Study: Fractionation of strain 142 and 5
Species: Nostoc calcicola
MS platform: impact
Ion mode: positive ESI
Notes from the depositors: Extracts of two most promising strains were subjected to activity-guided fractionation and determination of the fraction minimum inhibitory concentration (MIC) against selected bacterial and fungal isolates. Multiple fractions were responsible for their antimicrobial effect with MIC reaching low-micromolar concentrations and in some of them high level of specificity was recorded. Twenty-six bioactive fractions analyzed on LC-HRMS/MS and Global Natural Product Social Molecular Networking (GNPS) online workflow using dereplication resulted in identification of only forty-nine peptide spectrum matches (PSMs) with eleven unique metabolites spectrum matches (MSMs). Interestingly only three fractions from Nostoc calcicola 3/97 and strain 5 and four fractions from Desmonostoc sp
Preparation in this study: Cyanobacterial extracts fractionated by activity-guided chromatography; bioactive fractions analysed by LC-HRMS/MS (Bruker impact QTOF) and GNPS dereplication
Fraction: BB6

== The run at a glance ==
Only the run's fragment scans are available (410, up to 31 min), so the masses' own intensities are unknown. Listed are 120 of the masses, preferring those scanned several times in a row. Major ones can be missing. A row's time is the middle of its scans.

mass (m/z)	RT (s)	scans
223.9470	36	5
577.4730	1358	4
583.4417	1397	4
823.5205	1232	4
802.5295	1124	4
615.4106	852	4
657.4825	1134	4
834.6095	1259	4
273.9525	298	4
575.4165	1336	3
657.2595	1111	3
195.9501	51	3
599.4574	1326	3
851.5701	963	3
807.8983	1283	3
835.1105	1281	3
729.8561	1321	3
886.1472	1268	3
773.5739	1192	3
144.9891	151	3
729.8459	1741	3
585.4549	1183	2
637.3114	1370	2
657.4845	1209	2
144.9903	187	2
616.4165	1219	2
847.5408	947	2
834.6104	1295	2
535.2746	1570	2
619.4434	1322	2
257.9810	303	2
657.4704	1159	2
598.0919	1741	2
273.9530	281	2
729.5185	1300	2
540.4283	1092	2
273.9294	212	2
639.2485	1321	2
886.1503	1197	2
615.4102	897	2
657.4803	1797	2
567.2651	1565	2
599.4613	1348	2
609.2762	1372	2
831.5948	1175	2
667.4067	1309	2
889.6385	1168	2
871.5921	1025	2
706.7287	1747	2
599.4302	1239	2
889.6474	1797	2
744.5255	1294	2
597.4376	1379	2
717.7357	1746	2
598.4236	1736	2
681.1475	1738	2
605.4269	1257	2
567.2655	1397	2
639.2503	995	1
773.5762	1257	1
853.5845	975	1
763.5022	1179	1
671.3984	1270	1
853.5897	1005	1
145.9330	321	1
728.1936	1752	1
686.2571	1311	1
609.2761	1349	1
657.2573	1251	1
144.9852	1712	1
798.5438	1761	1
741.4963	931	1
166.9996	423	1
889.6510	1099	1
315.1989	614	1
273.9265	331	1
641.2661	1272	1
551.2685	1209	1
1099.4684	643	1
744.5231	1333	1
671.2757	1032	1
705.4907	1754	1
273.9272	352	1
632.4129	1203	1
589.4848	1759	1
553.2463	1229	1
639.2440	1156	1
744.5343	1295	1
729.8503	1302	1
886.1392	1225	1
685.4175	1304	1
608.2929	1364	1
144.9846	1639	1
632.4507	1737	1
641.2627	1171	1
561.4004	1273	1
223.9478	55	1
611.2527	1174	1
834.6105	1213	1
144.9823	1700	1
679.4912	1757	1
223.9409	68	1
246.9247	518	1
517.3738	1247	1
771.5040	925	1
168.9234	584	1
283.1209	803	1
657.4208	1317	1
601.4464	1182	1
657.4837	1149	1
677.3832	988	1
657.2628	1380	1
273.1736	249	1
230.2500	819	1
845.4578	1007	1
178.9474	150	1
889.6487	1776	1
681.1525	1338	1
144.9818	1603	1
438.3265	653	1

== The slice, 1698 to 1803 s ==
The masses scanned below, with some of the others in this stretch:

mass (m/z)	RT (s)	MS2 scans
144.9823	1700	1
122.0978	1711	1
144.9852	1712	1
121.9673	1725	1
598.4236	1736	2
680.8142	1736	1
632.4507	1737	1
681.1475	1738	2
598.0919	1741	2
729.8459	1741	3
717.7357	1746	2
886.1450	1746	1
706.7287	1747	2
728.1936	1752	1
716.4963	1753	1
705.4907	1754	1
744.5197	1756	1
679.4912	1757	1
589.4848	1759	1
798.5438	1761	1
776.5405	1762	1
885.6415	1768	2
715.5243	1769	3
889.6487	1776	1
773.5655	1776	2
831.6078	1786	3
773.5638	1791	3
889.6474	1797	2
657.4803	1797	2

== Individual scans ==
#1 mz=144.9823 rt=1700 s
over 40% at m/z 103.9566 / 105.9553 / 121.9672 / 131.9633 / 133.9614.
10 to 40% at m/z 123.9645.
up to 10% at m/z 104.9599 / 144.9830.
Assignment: Reads as inorganic or metal-containing ion.

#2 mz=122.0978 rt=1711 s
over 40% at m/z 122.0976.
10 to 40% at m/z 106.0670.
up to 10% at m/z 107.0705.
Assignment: Tentatively N,N-Dimethylaniline, CN(C)c1ccccc1 or a related isomer (C8H11N, [M+H]+). Likely class: Pyridines and derivatives.
Chance of each structure for C8H11N [M+H]+:
  N,N-Dimethylaniline, CN(C)c1ccccc1, p=29%
  2,4,6-Trimethylpyridine, Cc1cc(C)nc(C)c1, p=5%
  not listed, p=66%
Peak formulas, by exact mass:
  122.0976: precursor
  106.0670: C7H8N+ (CH4 lost)

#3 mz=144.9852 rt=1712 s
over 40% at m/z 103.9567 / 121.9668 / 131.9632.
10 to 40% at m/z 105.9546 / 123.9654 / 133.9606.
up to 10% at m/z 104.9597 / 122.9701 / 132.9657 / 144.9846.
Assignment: Reads as inorganic or metal-containing ion.

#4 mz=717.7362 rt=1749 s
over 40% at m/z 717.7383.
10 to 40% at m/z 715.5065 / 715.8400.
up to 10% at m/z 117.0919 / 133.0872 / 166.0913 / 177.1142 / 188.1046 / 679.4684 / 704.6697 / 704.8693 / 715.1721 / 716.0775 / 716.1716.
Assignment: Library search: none. Formula: undetermined.

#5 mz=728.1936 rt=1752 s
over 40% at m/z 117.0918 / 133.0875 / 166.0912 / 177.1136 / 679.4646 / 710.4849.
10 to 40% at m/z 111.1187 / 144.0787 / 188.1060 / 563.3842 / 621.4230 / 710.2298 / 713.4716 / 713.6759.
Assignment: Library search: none. Formula: undetermined. Fragments with one fitting formula: 111.1187 C8H15+.

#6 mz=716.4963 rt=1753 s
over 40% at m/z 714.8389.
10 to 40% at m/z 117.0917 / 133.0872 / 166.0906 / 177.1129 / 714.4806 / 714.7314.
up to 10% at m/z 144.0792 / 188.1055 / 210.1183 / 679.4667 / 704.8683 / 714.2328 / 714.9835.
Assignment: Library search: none. Formula: undetermined.

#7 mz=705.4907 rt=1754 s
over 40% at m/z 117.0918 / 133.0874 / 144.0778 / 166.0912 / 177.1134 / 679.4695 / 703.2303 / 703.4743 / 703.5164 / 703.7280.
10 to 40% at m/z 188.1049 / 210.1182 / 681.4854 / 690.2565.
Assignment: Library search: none. Formula: undetermined.

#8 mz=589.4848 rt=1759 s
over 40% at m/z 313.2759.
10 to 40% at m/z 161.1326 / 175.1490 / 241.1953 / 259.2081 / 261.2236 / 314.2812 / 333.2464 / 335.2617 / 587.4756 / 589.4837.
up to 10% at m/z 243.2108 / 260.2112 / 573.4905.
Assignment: Best ion formula, uncertain: C37H65O5+.
Peak formulas, by exact mass:
  589.4837: precursor
  335.2617: C21H35O3+
  333.2464: C21H33O3+
  313.2759: C19H37O3+
  261.2236: C18H29O+
  259.2081: C18H27O+
  243.2108: C18H27+
  241.1953: C18H25+
  175.1490: C13H19+
  161.1326: C12H17+

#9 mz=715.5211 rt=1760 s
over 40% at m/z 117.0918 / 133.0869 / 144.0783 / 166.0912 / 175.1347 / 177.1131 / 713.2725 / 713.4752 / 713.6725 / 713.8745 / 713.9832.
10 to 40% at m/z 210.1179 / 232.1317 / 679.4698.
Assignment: Best ion formula, uncertain: C36H75O13+.

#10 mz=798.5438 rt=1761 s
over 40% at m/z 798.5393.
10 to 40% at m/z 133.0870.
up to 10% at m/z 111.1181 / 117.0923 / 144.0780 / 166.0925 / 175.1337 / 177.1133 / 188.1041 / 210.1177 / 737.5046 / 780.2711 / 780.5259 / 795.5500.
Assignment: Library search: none. Formula: undetermined. Fragments with one fitting formula: 111.1181 C8H15+.

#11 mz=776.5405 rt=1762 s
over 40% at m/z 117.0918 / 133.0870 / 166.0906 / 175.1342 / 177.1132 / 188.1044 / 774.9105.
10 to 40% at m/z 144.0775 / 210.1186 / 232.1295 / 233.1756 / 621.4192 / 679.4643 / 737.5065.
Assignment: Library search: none. Formula: undetermined.

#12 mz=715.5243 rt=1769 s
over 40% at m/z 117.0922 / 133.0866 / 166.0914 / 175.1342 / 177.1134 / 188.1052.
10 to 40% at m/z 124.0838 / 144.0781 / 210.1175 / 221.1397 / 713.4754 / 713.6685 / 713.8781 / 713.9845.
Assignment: Likely formula C36H74O13 ([M+H]+, ion C36H75O13+).
Peak formulas, by exact mass:
  117.0922: C6H13O2+

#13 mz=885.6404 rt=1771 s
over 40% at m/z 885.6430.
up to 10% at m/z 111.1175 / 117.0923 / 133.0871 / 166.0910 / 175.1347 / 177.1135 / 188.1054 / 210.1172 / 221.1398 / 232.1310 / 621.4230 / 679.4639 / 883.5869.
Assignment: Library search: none. Formula: undetermined. Fragments with one fitting formula: 111.1175 C8H15+.

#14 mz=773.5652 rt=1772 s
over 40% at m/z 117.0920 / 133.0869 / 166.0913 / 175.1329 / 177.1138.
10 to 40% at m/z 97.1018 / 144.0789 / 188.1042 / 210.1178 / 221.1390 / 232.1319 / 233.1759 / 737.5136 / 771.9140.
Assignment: Likely formula C39H80O14 ([M+H]+, ion C39H81O14+).
Peak formulas, by exact mass:
  117.0920: C6H13O2+
  97.1018: C7H13+

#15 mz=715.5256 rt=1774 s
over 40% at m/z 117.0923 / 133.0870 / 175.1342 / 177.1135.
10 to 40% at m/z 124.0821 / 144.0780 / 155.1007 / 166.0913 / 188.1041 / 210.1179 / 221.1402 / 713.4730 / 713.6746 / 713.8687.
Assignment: Best ion formula, uncertain: C36H75O13+.
Peak formulas, by exact mass:
  117.0923: C6H13O2+

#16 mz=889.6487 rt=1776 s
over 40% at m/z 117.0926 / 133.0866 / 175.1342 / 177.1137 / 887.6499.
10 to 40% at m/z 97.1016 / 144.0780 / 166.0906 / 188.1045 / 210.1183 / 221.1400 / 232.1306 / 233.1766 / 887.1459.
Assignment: Likely formula C45H92O16 ([M+H]+, ion C45H93O16+). A better scan would help confirm this.
Chance of each structure for C45H92O16 [M+H]+:
  CC(O)COC(C)COC(C)COC(C)COC(C)COC(C)COC(C)COC(C)COC(C)COC(C)COC(C)COC(C)COC(C)COC(C)COC(C)CO, p=33%
  not listed, p=67%
Peak formulas, by exact mass:
  117.0926: C6H13O2+
  97.1016: C7H13+

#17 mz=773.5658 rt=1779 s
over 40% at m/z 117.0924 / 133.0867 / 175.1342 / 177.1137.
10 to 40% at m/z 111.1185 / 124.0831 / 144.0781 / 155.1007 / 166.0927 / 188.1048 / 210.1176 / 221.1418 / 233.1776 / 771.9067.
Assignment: Likely formula C39H80O14 ([M+H]+, ion C39H81O14+).
Peak formulas, by exact mass:
  117.0924: C6H13O2+
  111.1185: C8H15+

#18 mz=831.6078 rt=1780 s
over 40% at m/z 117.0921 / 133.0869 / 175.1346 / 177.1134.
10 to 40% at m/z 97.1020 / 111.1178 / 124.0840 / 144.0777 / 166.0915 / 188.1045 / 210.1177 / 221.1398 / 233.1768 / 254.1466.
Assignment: Likely formula C42H86O15 ([M+H]+, ion C42H87O15+).
Peak formulas, by exact mass:
  117.0921: C6H13O2+
  111.1178: C8H15+
  97.1020: C7H13+

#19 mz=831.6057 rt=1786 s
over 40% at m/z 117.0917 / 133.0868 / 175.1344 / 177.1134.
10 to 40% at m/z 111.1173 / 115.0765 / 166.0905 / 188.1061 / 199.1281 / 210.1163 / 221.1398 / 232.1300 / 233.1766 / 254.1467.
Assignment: Best ion formula, uncertain: C42H87O15+. A better scan would help confirm this.
Chance of each structure for C42H86O15 [M+H]+:
  CC(O)COC(C)COC(C)COC(C)COC(C)COC(C)COC(C)COC(C)COC(C)COC(C)COC(C)COC(C)COC(C)COC(C)CO, p=11%
  not listed, p=89%
Peak formulas, by exact mass:
  117.0917: C6H13O2+
  115.0765: C6H11O2+
  111.1173: C8H15+

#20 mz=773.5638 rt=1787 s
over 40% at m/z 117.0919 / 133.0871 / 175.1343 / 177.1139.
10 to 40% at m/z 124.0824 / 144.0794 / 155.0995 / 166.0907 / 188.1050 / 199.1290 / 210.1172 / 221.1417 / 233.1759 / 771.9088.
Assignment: Likely formula C39H80O14 ([M+H]+, ion C39H81O14+). Likely class: Organooxygen compounds.
Peak formulas, by exact mass:
  117.0919: C6H13O2+

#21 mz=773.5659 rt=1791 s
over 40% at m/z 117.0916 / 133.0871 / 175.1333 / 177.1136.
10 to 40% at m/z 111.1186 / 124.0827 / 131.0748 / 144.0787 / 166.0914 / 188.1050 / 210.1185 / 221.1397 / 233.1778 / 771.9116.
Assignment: Likely formula C39H80O14 ([M+H]+, ion C39H81O14+).
Peak formulas, by exact mass:
  117.0916: C6H13O2+
  111.1186: C8H15+

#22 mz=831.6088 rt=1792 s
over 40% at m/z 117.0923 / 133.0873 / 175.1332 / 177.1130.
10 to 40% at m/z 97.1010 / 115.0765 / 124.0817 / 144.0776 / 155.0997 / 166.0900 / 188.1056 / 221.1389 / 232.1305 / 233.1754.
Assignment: Likely formula C42H86O15 ([M+H]+, ion C42H87O15+). A better scan would help confirm this.
Chance of each structure for C42H86O15 [M+H]+:
  CC(O)COC(C)COC(C)COC(C)COC(C)COC(C)COC(C)COC(C)COC(C)COC(C)COC(C)COC(C)COC(C)COC(C)CO, p=13%
  not listed, p=87%
Peak formulas, by exact mass:
  117.0923: C6H13O2+
  115.0765: C6H11O2+
  97.1010: C7H13+

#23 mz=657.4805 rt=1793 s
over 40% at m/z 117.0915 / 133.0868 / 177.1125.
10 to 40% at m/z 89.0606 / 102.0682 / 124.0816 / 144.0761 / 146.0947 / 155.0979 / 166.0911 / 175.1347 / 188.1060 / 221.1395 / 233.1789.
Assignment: Best ion formula, uncertain: C33H69O12+. This spectrum alone may not be enough to confirm it.
Chance of each structure for C33H68O12 [M+H]+:
  PPG (11), CC(O)COC(C)COC(C)COC(C)COC(C)COC(C)COC(C)COC(C)COC(C)COC(C)COC(C)CO, p=37%
  not listed, p=63%
Peak formulas, by exact mass:
  117.0915: C6H13O2+
  89.0606: C4H9O2+

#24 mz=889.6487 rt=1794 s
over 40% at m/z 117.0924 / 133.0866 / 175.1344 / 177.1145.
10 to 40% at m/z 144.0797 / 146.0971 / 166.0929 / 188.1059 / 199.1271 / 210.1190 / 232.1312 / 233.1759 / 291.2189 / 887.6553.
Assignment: Likely formula C45H92O16 ([M+H]+, ion C45H93O16+). Likely class: Organooxygen compounds.
Chance of each structure for C45H92O16 [M+H]+:
  CC(O)COC(C)COC(C)COC(C)COC(C)COC(C)COC(C)COC(C)COC(C)COC(C)COC(C)COC(C)COC(C)COC(C)COC(C)CO, p=24%
  not listed, p=76%
Peak formulas, by exact mass:
  291.2189: C15H31O5+
  117.0924: C6H13O2+

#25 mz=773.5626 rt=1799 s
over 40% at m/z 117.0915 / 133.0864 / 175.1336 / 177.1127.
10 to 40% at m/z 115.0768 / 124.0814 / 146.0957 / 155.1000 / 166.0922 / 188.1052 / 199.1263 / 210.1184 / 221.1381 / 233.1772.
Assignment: Likely formula C39H80O14 ([M+H]+, ion C39H81O14+).
Peak formulas, by exact mass:
  117.0915: C6H13O2+
  115.0768: C6H11O2+

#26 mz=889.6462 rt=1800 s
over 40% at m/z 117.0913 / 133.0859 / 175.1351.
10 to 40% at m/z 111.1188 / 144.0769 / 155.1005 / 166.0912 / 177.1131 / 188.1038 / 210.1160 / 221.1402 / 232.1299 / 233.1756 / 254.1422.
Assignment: Likely formula C45H92O16 ([M+H]+, ion C45H93O16+). A better scan would help confirm this.
Chance of each structure for C45H92O16 [M+H]+:
  CC(O)COC(C)COC(C)COC(C)COC(C)COC(C)COC(C)COC(C)COC(C)COC(C)COC(C)COC(C)COC(C)COC(C)COC(C)CO, p=29%
  not listed, p=71%
Peak formulas, by exact mass:
  117.0913: C6H13O2+
  111.1188: C8H15+

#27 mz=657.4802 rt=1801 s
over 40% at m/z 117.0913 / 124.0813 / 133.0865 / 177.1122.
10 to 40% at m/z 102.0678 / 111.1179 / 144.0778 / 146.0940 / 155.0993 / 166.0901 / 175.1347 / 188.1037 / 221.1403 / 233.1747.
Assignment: Best ion formula, uncertain: C33H69O12+. This spectrum alone may not be enough to confirm it.
Chance of each structure for C33H68O12 [M+H]+:
  PPG (11), CC(O)COC(C)COC(C)COC(C)COC(C)COC(C)COC(C)COC(C)COC(C)COC(C)COC(C)CO, p=45%
  not listed, p=55%
Peak formulas, by exact mass:
  117.0913: C6H13O2+
  111.1179: C8H15+

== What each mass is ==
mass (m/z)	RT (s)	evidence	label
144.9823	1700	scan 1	probably an inorganic or metal-containing ion
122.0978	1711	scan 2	tentatively N,N-Dimethylaniline or an isomer, C8H11N [M+H]+, usually a lab contaminant
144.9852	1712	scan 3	probably an inorganic or metal-containing ion
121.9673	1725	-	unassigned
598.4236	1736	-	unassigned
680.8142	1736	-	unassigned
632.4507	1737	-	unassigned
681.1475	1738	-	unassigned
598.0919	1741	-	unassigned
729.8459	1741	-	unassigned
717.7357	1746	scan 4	unassigned
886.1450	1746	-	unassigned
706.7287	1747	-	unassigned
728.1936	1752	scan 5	unassigned
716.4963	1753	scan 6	unassigned
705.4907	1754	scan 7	unassigned
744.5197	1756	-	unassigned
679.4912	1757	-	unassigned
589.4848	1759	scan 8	tentatively C37H65O5+
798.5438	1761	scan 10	unassigned
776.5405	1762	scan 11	unassigned
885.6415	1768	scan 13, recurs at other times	unassigned (perhaps background, or a peak's tail)
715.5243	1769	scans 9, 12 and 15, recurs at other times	probably C36H74O13 [M+H]+ (perhaps background, or a peak's tail)
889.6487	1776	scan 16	probably C45H92O16 [M+H]+
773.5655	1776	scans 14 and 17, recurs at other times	probably C39H80O14 [M+H]+ (perhaps background, or a peak's tail)
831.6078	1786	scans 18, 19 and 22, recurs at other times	probably C42H86O15 [M+H]+ (perhaps background, or a peak's tail)
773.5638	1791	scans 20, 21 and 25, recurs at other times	probably C39H80O14 [M+H]+ (perhaps background, or a peak's tail)
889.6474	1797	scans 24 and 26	probably C45H92O16 [M+H]+
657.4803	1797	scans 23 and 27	tentatively C33H69O12+